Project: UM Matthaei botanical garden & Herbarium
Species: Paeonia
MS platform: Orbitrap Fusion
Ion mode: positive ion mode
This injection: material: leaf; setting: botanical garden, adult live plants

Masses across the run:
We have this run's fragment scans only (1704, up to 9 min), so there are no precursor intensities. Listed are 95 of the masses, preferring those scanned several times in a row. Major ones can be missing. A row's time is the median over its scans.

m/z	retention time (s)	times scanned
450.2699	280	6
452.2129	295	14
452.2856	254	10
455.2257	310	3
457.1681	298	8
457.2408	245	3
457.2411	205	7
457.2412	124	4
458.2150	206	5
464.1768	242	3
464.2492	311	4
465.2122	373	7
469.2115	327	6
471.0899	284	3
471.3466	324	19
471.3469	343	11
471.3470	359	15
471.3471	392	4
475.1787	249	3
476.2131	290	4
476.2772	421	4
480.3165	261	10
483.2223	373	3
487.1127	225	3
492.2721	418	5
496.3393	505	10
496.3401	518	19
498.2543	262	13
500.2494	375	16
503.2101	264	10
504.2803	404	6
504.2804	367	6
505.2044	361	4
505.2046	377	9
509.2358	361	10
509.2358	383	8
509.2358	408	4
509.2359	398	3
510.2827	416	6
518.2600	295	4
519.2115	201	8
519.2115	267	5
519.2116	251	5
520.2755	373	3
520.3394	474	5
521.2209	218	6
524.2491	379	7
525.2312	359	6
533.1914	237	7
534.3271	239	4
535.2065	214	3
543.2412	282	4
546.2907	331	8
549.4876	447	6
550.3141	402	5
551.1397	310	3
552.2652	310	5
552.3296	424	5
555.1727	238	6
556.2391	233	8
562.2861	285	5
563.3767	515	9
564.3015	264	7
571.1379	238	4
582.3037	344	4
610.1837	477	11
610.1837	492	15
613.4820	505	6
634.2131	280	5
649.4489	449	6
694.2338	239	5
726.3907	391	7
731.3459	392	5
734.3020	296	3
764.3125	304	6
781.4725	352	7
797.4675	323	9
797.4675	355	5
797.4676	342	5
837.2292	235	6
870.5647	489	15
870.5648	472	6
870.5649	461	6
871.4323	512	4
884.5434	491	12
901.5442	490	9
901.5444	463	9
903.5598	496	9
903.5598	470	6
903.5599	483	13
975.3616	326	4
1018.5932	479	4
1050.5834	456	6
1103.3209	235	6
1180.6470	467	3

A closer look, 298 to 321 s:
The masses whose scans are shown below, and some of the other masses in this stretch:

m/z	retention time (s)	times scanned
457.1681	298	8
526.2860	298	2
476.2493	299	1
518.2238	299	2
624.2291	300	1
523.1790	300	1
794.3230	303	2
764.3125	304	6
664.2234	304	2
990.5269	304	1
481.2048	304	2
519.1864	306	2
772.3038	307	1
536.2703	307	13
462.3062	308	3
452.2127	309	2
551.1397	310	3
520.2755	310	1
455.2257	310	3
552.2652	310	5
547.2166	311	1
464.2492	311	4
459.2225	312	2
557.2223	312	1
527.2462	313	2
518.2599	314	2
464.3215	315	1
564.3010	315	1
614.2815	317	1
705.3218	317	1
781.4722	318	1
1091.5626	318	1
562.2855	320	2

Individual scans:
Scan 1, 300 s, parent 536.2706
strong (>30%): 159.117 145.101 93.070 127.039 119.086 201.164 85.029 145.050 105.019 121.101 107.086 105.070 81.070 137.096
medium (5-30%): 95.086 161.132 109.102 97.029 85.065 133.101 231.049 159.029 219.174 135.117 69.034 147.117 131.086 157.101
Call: Ion C24H42NO12+, likely [M+NH4]+ of C24H38O12; structure open. Estimated probability 0.93.
Assigned peaks: m/z 231.049 C9H11O7+ | m/z 219.174 C15H23O+ | m/z 201.164 C15H21+ | m/z 161.132 C12H17+ | m/z 159.117 C12H15+ | m/z 159.029 C6H7O5+ | m/z 157.101 C12H13+ | m/z 147.117 C11H15+ | m/z 145.101 C11H13+ | m/z 145.050 C6H9O4+ | m/z 137.096 C9H13O+ | m/z 135.117 C10H15+ | m/z 133.101 C10H13+ | m/z 131.086 C10H11+ | m/z 127.039 C6H7O3+ | m/z 121.101 C9H13+ | m/z 119.086 C9H11+ | m/z 109.102 C8H13+ | m/z 107.086 C8H11+ | m/z 105.070 C8H9+ | m/z 105.019 C3H5O4+ | m/z 97.029 C5H5O2+ | m/z 95.086 C7H11+ | m/z 93.070 C7H9+ | m/z 85.065 C5H9O+ | m/z 85.029 C4H5O2+ | m/z 81.070 C6H9+ | m/z 69.034 C4H5O+

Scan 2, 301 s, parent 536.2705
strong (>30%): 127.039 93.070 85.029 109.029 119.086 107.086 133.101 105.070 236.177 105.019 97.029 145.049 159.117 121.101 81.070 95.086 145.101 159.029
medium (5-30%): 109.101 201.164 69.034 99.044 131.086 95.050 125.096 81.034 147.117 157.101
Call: Ion C24H42NO12+, likely [M+NH4]+ of C24H38O12; structure open. Estimated probability 0.95.
Assigned peaks: m/z 236.177 C15H24O2+• | m/z 201.164 C15H21+ | m/z 159.117 C12H15+ | m/z 159.029 C6H7O5+ | m/z 157.101 C12H13+ | m/z 147.117 C11H15+ | m/z 145.101 C11H13+ | m/z 145.049 C6H9O4+ | m/z 133.101 C10H13+ | m/z 131.086 C10H11+ | m/z 127.039 C6H7O3+ | m/z 125.096 C8H13O+ | m/z 121.101 C9H13+ | m/z 119.086 C9H11+ | m/z 109.101 C8H13+ | m/z 109.029 C6H5O2+ | m/z 107.086 C8H11+ | m/z 105.070 C8H9+ | m/z 105.019 C3H5O4+ | m/z 99.044 C5H7O2+ | m/z 97.029 C5H5O2+ | m/z 95.086 C7H11+ | m/z 95.050 C6H7O+ | m/z 93.070 C7H9+ | m/z 85.029 C4H5O2+ | m/z 81.070 C6H9+ | m/z 81.034 C5H5O+ | m/z 69.034 C4H5O+

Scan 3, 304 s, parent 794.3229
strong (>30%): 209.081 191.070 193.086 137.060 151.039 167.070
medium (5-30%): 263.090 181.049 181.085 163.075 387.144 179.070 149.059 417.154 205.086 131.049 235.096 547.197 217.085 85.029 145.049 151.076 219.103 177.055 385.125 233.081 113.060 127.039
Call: Tentatively COc1cc(C(O)C(CO)Oc2c(OC)cc(C3OC(c4cc(OC)c(O)c(OC)c4)C4COCC34)cc2OC)ccc1OC1OC(CO)C(O)C(O)C1O or a related isomer (C38H48O17, [M+NH4]+). Estimated probability 0.52. Likely class: Lignan glycosides.
Assigned peaks: m/z 417.154 C22H25O8+ | m/z 387.144 C21H23O7+ | m/z 235.096 C13H15O4+ | m/z 233.081 C13H13O4+ | m/z 219.103 C13H15O3+ | m/z 217.085 C13H13O3+ | m/z 209.081 C11H13O4+ | m/z 205.086 C12H13O3+ | m/z 193.086 C11H13O3+ | m/z 191.070 C11H11O3+ | m/z 181.085 C10H13O3+ | m/z 181.049 C9H9O4+ | m/z 179.070 C10H11O3+ | m/z 177.055 C10H9O3+ | m/z 167.070 C9H11O3+ | m/z 151.076 C9H11O2+ | m/z 151.039 C8H7O3+ | m/z 149.059 C9H9O2+ | m/z 145.049 C6H9O4+ | m/z 137.060 C8H9O2+ | m/z 131.049 C9H7O+ | m/z 127.039 C6H7O3+ | m/z 113.060 C6H9O2+ | m/z 85.029 C4H5O2+

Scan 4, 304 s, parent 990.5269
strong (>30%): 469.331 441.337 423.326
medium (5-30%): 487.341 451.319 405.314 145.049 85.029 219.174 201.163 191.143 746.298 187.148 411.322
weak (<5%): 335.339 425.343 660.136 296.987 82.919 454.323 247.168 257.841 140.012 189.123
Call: Tentatively CC1(C)CCC2(C(=O)OC3OC(CO)C(O)C(O)C3O)CCC3(C)C(=CCC4C5(C)CC(O)C(OC6OC(CO)C(O)C(O)C6OC6OC(CO)C(O)C(O)C6O)C(C)(C=O)C5CCC43C)C2C1 or a related isomer (C48H76O20, [M+NH4]+). Estimated probability 0.53. Likely class: Prenol lipids.
Assigned peaks: m/z 487.341 C30H47O5+ | m/z 469.331 C30H45O4+ | m/z 441.337 C29H45O3+ | m/z 425.343 C29H45O2+ | m/z 423.326 C29H43O2+ | m/z 405.314 C29H41O+ | m/z 219.174 C15H23O+ | m/z 191.143 C13H19O+ | m/z 187.148 C14H19+ | m/z 145.049 C6H9O4+ | m/z 85.029 C4H5O2+
Structure candidates for C48H76O20 [M+NH4]+, most likely first: CC1(C)CCC2(C(=O)OC3OC(CO)C(O)C(O)C3O)CCC3(C)C(=CCC4C5(C)CC(O)C(OC6OC(CO)C(O)C(O)C6OC6OC(CO)C(O)C(O)C6O)C(C)(C=O)C5CCC43C)C2C1, p=0.17 | C=C(C(=O)O)C1CCC2(C)C(CC=C3C4CC(C)(C)CCC4(C(=O)OC4OC(COC5OC(CO)C(O)C(O)C5O)C(O)C(OC5OC(CO)C(O)C(O)C5O)C4O)CCC32C)C1(C)CCCO, p=0.12 | C=C(C(=O)O)C1CCC2(C)C(CC=C3C4CC(C)(C)CCC4(C(=O)OC4OC(COC5OC(CO)C(O)C(OC6OC(CO)C(O)C(O)C6O)C5O)C(O)C(O)C4O)CCC32C)C1(C)CCCO, p=0.04 | something else, p=0.67

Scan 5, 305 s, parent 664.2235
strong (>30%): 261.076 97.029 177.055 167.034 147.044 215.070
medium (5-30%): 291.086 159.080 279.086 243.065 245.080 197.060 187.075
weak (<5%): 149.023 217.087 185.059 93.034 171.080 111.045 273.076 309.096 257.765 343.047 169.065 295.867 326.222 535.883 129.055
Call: Ion C31H38NO15+, likely [M+NH4]+ of C31H34O15; structure open. Estimated probability 0.91.
Assigned peaks: m/z 291.086 C15H15O6+ | m/z 279.086 C14H15O6+ | m/z 261.076 C14H13O5+ | m/z 243.065 C14H11O4+ | m/z 217.087 C13H13O3+ | m/z 215.070 C13H11O3+ | m/z 197.060 C13H9O2+ | m/z 187.075 C12H11O2+ | m/z 177.055 C10H9O3+ | m/z 167.034 C8H7O4+ | m/z 159.080 C11H11O+ | m/z 149.023 C8H5O3+ | m/z 147.044 C9H7O2+ | m/z 97.029 C5H5O2+

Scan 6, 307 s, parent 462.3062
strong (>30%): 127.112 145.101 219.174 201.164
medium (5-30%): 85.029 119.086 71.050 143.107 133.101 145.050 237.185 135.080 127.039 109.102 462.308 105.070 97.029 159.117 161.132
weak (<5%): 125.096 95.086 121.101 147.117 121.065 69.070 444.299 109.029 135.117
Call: Ion C23H44NO8+, likely [M+NH4]+ of C23H40O8; structure open. Estimated probability 0.93.
Assigned peaks: m/z 462.308 C23H44NO8+ precursor | m/z 237.185 C15H25O2+ | m/z 219.174 C15H23O+ | m/z 201.164 C15H21+ | m/z 161.132 C12H17+ | m/z 159.117 C12H15+ | m/z 145.101 C11H13+ | m/z 145.050 C6H9O4+ | m/z 143.107 C8H15O2+ | m/z 135.080 C9H11O+ | m/z 133.101 C10H13+ | m/z 127.112 C8H15O+ | m/z 127.039 C6H7O3+ | m/z 125.096 C8H13O+ | m/z 119.086 C9H11+ | m/z 109.102 C8H13+ | m/z 105.070 C8H9+ | m/z 97.029 C5H5O2+ | m/z 85.029 C4H5O2+ | m/z 71.050 C4H7O+

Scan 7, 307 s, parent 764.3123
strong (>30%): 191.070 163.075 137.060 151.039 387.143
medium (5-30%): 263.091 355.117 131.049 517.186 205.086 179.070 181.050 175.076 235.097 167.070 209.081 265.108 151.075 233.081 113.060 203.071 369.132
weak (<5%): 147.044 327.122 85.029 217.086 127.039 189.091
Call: Ion C37H50NO16+, likely [M+NH4]+ of C37H46O16; structure open. Estimated probability 1.00. Likely class: Lignan glycosides.
Assigned peaks: m/z 387.143 C21H23O7+ | m/z 265.108 C14H17O5+ | m/z 263.091 C14H15O5+ | m/z 235.097 C13H15O4+ | m/z 233.081 C13H13O4+ | m/z 209.081 C11H13O4+ | m/z 205.086 C12H13O3+ | m/z 203.071 C12H11O3+ | m/z 191.070 C11H11O3+ | m/z 181.050 C9H9O4+ | m/z 179.070 C10H11O3+ | m/z 175.076 C11H11O2+ | m/z 167.070 C9H11O3+ | m/z 163.075 C10H11O2+ | m/z 151.075 C9H11O2+ | m/z 151.039 C8H7O3+ | m/z 147.044 C9H7O2+ | m/z 137.060 C8H9O2+ | m/z 131.049 C9H7O+ | m/z 113.060 C6H9O2+ | m/z 85.029 C4H5O2+

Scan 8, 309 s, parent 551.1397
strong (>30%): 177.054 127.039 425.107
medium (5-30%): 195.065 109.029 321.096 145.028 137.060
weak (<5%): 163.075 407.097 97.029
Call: Ion C25H27O14+, likely [M+H]+ of C25H26O14; structure open. Estimated probability 0.99.
Assigned peaks: m/z 425.107 C19H21O11+ (C6H6O3 lost) | m/z 195.065 C10H11O4+ | m/z 177.054 C10H9O3+ | m/z 163.075 C10H11O2+ | m/z 145.028 C9H5O2+ | m/z 137.060 C8H9O2+ | m/z 127.039 C6H7O3+ | m/z 109.029 C6H5O2+

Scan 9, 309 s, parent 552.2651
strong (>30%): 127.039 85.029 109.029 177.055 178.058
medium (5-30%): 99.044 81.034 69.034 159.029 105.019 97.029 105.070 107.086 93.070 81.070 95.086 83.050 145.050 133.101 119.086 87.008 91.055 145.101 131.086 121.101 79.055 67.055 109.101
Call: Ion C24H42NO13+, likely [M+NH4]+ of C24H38O13; structure open. Estimated probability 1.00.
Assigned peaks: m/z 177.055 C10H9O3+ | m/z 159.029 C6H7O5+ | m/z 145.101 C11H13+ | m/z 145.050 C6H9O4+ | m/z 133.101 C10H13+ | m/z 131.086 C10H11+ | m/z 127.039 C6H7O3+ | m/z 121.101 C9H13+ | m/z 119.086 C9H11+ | m/z 109.101 C8H13+ | m/z 109.029 C6H5O2+ | m/z 107.086 C8H11+ | m/z 105.070 C8H9+ | m/z 105.019 C3H5O4+ | m/z 99.044 C5H7O2+ | m/z 97.029 C5H5O2+ | m/z 95.086 C7H11+ | m/z 93.070 C7H9+ | m/z 91.055 C7H7+ | m/z 87.008 C3H3O3+ | m/z 85.029 C4H5O2+ | m/z 83.050 C5H7O+ | m/z 81.070 C6H9+ | m/z 81.034 C5H5O+ | m/z 79.055 C6H7+ | m/z 69.034 C4H5O+ | m/z 67.055 C5H7+

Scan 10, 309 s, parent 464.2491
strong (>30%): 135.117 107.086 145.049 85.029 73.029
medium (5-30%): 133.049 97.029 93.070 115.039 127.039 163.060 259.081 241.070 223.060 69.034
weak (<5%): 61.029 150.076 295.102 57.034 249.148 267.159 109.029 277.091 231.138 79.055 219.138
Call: Ion C21H38NO10+, likely [M+NH4]+ of C21H34O10; structure open. Estimated probability 0.98. Likely class: Prenol lipids.
Assigned peaks: m/z 259.081 C11H15O7+ | m/z 241.070 C11H13O6+ | m/z 223.060 C11H11O5+ | m/z 163.060 C6H11O5+ | m/z 145.049 C6H9O4+ | m/z 135.117 C10H15+ | m/z 133.049 C5H9O4+ | m/z 127.039 C6H7O3+ | m/z 115.039 C5H7O3+ | m/z 107.086 C8H11+ | m/z 97.029 C5H5O2+ | m/z 93.070 C7H9+ | m/z 85.029 C4H5O2+ | m/z 73.029 C3H5O2+ | m/z 69.034 C4H5O+
Structure candidates for C21H34O10 [M+NH4]+, most likely first: CC1(C)C2CC=C(COC3OC(COC4OCC(O)(CO)C4O)C(O)C(O)C3O)C1C2, p=0.07 | CC1(C)C2CC=C(COC3OC(COC4OC(CO)C(O)C4O)C(O)C(O)C3O)C1C2, p=0.06 | CC1(C)C2C=C(COC3OC(COC4OCC(O)(CO)C4O)C(O)C(O)C3O)CC1C2, p=0.06 | CC1(C)C2CC=C(COC3OC(COC4OCC(O)C(O)C4O)C(O)C(O)C3O)C1C2, p=0.05 | something else, p=0.76

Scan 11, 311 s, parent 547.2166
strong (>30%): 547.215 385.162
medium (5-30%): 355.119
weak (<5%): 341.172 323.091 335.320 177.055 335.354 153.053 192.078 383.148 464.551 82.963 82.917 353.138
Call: Ion formula probably C28H35O11+. Another ion of the same compound would help confirm this.

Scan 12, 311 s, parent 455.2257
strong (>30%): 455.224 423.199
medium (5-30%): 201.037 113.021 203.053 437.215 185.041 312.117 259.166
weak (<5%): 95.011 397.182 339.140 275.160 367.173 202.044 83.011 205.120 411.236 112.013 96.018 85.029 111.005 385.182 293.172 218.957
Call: Ion C21H36NaO9+, likely [M+Na]+ of C21H36O9; structure open. A better scan would help confirm this. Estimated probability 0.76.
Assigned peaks: m/z 455.224 C21H36NaO9+ precursor | m/z 437.215 C21H34NaO8+ (H2O lost) | m/z 423.199 C20H32NaO8+ (CH4O lost) | m/z 367.173 C17H28NaO7+ (C4H8O2 lost) | m/z 205.120 C11H18NaO2+ | m/z 203.053 C6H12NaO6+ | m/z 201.037 C6H10NaO6+ | m/z 185.041 C6H10NaO5+ | m/z 113.021 C3H6NaO3+ | m/z 95.011 C3H4NaO2+ | m/z 83.011 C2H4NaO2+

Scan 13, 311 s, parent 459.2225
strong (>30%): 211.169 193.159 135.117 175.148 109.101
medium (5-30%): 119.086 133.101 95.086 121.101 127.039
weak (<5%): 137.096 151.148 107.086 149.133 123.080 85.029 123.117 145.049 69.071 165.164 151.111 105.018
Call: Tentatively CC1=CC(=O)CC(C)(C)C1CCC(C)OC1OC(COC(=O)CC(=O)O)C(O)C(O)C1O or a related isomer (C22H34O10, [M+H]+). Estimated probability 0.70. Likely class: Fatty Acyls.
Assigned peaks: m/z 211.169 C13H23O2+ | m/z 193.159 C13H21O+ | m/z 175.148 C13H19+ | m/z 151.148 C11H19+ | m/z 149.133 C11H17+ | m/z 137.096 C9H13O+ | m/z 135.117 C10H15+ | m/z 133.101 C10H13+ | m/z 127.039 C6H7O3+ | m/z 123.080 C8H11O+ | m/z 121.101 C9H13+ | m/z 119.086 C9H11+ | m/z 109.101 C8H13+ | m/z 107.086 C8H11+ | m/z 95.086 C7H11+

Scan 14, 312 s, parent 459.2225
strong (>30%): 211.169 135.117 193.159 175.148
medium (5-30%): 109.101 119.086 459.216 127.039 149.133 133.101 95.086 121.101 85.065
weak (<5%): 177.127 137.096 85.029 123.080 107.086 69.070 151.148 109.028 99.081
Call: Tentatively CC1=CC(=O)CC(C)(C)C1CCC(C)OC1OC(COC(=O)CC(=O)O)C(O)C(O)C1O or a related isomer (C22H34O10, [M+H]+). Estimated probability 0.70. Likely class: Fatty Acyls.
Assigned peaks: m/z 211.169 C13H23O2+ | m/z 193.159 C13H21O+ | m/z 177.127 C12H17O+ | m/z 175.148 C13H19+ | m/z 149.133 C11H17+ | m/z 137.096 C9H13O+ | m/z 135.117 C10H15+ | m/z 133.101 C10H13+ | m/z 127.039 C6H7O3+ | m/z 121.101 C9H13+ | m/z 119.086 C9H11+ | m/z 109.101 C8H13+ | m/z 95.086 C7H11+ | m/z 85.065 C5H9O+ | m/z 85.029 C4H5O2+

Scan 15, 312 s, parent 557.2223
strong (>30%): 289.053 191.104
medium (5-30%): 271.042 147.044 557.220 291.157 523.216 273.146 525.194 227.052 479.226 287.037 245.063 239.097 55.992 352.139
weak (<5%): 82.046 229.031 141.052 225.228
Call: Comes out with scan 9, and together they fit one molecule, C24H38O13, as [M+NH4]+ there and [M+Na]+ here. So this ion is probably C24H38NaO13+.
Assigned peaks: m/z 557.220 C24H38NaO13+ precursor | m/z 525.194 C23H34NaO12+ (CH4O lost) | m/z 479.226 C23H36NaO9+ (CH2O4 lost) | m/z 291.157 C15H24NaO4+ | m/z 289.053 C9H14NaO9+ | m/z 287.037 C9H12NaO9+ | m/z 273.146 C15H22NaO3+ | m/z 271.042 C9H12NaO8+ | m/z 245.063 C8H14NaO7+ | m/z 227.052 C8H12NaO6+ | m/z 191.104 C10H16NaO2+ | m/z 147.044 C9H7O2+ | m/z 141.052 C5H10NaO3+

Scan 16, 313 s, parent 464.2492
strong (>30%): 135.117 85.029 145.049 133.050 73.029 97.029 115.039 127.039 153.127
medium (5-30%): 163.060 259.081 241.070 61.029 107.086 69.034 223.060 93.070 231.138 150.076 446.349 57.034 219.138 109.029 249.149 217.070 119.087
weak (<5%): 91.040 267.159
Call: Ion C21H38NO10+, likely [M+NH4]+ of C21H34O10; structure open. Estimated probability 0.96. Likely class: Prenol lipids.
Assigned peaks: m/z 267.159 C15H23O4+ (C6H15NO6 lost) | m/z 259.081 C11H15O7+ | m/z 249.149 C15H21O3+ | m/z 241.070 C11H13O6+ | m/z 231.138 C15H19O2+ | m/z 223.060 C11H11O5+ | m/z 219.138 C14H19O2+ | m/z 217.070 C9H13O6+ | m/z 163.060 C6H11O5+ | m/z 153.127 C10H17O+ | m/z 150.076 C5H12NO4+ | m/z 145.049 C6H9O4+ | m/z 135.117 C10H15+ | m/z 133.050 C5H9O4+ | m/z 127.039 C6H7O3+ | m/z 119.087 C9H11+ | m/z 115.039 C5H7O3+ | m/z 109.029 C6H5O2+ | m/z 107.086 C8H11+ | m/z 97.029 C5H5O2+ | m/z 93.070 C7H9+ | m/z 91.040 C3H7O3+ | m/z 85.029 C4H5O2+ | m/z 73.029 C3H5O2+ | m/z 69.034 C4H5O+ | m/z 61.029 C2H5O2+ | m/z 57.034 C3H5O+
Structure candidates for C21H34O10 [M+NH4]+, most likely first: CC1(C)C2CC=C(COC3OC(COC4OCC(O)(CO)C4O)C(O)C(O)C3O)C1C2, p=0.07 | CC1(C)C2CC=C(COC3OC(COC4OC(CO)C(O)C4O)C(O)C(O)C3O)C1C2, p=0.06 | CC1(C)C2C=C(COC3OC(COC4OCC(O)(CO)C4O)C(O)C(O)C3O)CC1C2, p=0.06 | CC1(C)C2CC=C(COC3OC(COC4OCC(O)C(O)C4O)C(O)C(O)C3O)C1C2, p=0.05 | something else, p=0.76

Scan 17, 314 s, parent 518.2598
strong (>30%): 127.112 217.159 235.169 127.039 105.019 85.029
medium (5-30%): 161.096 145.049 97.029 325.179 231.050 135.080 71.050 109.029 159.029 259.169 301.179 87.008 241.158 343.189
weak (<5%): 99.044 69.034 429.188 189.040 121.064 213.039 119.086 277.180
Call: Ion C24H40NO11+, likely [M+NH4]+ of C24H36O11; structure open. Estimated probability 0.99. Likely class: Prenol lipids.
Assigned peaks: m/z 259.169 C17H23O2+ | m/z 241.158 C17H21O+ | m/z 235.169 C15H23O2+ | m/z 231.050 C9H11O7+ | m/z 217.159 C15H21O+ | m/z 161.096 C11H13O+ | m/z 159.029 C6H7O5+ | m/z 145.049 C6H9O4+ | m/z 135.080 C9H11O+ | m/z 127.112 C8H15O+ | m/z 127.039 C6H7O3+ | m/z 109.029 C6H5O2+ | m/z 105.019 C3H5O4+ | m/z 97.029 C5H5O2+ | m/z 87.008 C3H3O3+ | m/z 85.029 C4H5O2+ | m/z 71.050 C4H7O+

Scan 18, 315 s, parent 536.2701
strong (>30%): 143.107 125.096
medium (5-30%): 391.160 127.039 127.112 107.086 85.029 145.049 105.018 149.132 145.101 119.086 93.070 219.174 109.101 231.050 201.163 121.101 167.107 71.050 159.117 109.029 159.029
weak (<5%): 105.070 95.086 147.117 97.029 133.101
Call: Ion C24H42NO12+, likely [M+NH4]+ of C24H38O12; structure open. Estimated probability 0.99.
Assigned peaks: m/z 391.160 C17H27O10+ (C7H15NO2 lost) | m/z 231.050 C9H11O7+ | m/z 219.174 C15H23O+ | m/z 201.163 C15H21+ | m/z 167.107 C10H15O2+ | m/z 159.117 C12H15+ | m/z 159.029 C6H7O5+ | m/z 149.132 C11H17+ | m/z 145.101 C11H13+ | m/z 145.049 C6H9O4+ | m/z 143.107 C8H15O2+ | m/z 127.112 C8H15O+ | m/z 127.039 C6H7O3+ | m/z 125.096 C8H13O+ | m/z 121.101 C9H13+ | m/z 119.086 C9H11+ | m/z 109.101 C8H13+ | m/z 109.029 C6H5O2+ | m/z 107.086 C8H11+ | m/z 105.070 C8H9+ | m/z 105.018 C3H5O4+ | m/z 95.086 C7H11+ | m/z 93.070 C7H9+ | m/z 85.029 C4H5O2+ | m/z 71.050 C4H7O+

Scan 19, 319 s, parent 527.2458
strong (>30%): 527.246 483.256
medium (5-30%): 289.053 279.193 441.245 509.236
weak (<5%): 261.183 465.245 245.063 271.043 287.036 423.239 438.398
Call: Ion C24H40NaO11+, likely [M+Na]+ of C24H40O11; structure open. Estimated probability 0.75.
Assigned peaks: m/z 527.246 C24H40NaO11+ precursor | m/z 509.236 C24H38NaO10+ (H2O lost) | m/z 483.256 C23H40NaO9+ (CO2 lost) | m/z 441.245 C21H38NaO8+ (C3H2O3 lost) | m/z 289.053 C9H14NaO9+ | m/z 279.193 C15H28NaO3+ | m/z 271.043 C9H12NaO8+ | m/z 261.183 C15H26NaO2+ | m/z 245.063 C8H14NaO7+

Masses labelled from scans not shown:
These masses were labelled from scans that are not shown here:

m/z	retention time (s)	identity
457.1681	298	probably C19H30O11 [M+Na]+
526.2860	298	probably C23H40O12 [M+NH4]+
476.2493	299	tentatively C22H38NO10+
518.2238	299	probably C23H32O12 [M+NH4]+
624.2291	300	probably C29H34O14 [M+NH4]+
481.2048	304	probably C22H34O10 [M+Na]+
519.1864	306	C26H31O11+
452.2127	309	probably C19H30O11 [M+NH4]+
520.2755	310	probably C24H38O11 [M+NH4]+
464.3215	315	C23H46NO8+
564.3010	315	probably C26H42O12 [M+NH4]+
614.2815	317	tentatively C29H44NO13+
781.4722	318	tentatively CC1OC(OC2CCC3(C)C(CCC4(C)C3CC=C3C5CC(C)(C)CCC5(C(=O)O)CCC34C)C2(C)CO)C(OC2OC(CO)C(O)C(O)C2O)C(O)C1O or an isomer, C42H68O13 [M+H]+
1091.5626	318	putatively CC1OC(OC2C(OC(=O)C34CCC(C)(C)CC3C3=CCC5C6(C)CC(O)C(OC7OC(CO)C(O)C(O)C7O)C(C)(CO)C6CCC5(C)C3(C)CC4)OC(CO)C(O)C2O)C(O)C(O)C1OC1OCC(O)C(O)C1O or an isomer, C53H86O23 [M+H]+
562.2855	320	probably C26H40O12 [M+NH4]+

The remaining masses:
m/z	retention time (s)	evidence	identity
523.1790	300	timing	probably [M+Na]+ of the molecule that gives 518.2238 (C23H32O12)
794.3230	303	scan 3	tentatively COc1cc(C(O)C(CO)Oc2c(OC)cc(C3OC(c4cc(OC)c(O)c(OC)c4)C4COCC34)cc2OC)ccc1OC1OC(CO)C(O)C(O)C1O or an isomer, C38H48O17 [M+NH4]+
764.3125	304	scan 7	probably C37H46O16 [M+NH4]+
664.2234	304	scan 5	probably C31H34O15 [M+NH4]+
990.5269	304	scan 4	tentatively CC1(C)CCC2(C(=O)OC3OC(CO)C(O)C(O)C3O)CCC3(C)C(=CCC4C5(C)CC(O)C(OC6OC(CO)C(O)C(O)C6OC6OC(CO)C(O)C(O)C6O)C(C)(C=O)C5CCC43C)C2C1 or an isomer, C48H76O20 [M+NH4]+
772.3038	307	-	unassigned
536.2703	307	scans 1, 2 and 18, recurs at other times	probably C24H38O12 [M+NH4]+ (perhaps background, or a peak's tail)
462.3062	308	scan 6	probably C23H40O8 [M+NH4]+
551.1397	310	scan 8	probably C25H26O14 [M+H]+
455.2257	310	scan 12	probably C21H36O9 [M+Na]+
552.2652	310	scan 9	probably C24H38O13 [M+NH4]+
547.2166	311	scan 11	tentatively C28H35O11+
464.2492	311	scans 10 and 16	probably C21H34O10 [M+NH4]+
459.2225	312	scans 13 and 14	tentatively CC1=CC(=O)CC(C)(C)C1CCC(C)OC1OC(COC(=O)CC(=O)O)C(O)C(O)C1O or an isomer, C22H34O10 [M+H]+
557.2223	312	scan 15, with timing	probably [M+Na]+ of the molecule that gives 552.2652 (C24H38O13)
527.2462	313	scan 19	probably C24H40O11 [M+Na]+
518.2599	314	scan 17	probably C24H36O11 [M+NH4]+
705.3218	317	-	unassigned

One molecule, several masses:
- At 299 s, 2 masses probably come from one molecule, C23H32O12: 518.2238 [M+NH4]+ and 523.1790 [M+Na]+.
- At 310 s, 2 masses probably come from one molecule, C24H38O13: 552.2652 [M+NH4]+ and 557.2223 [M+Na]+.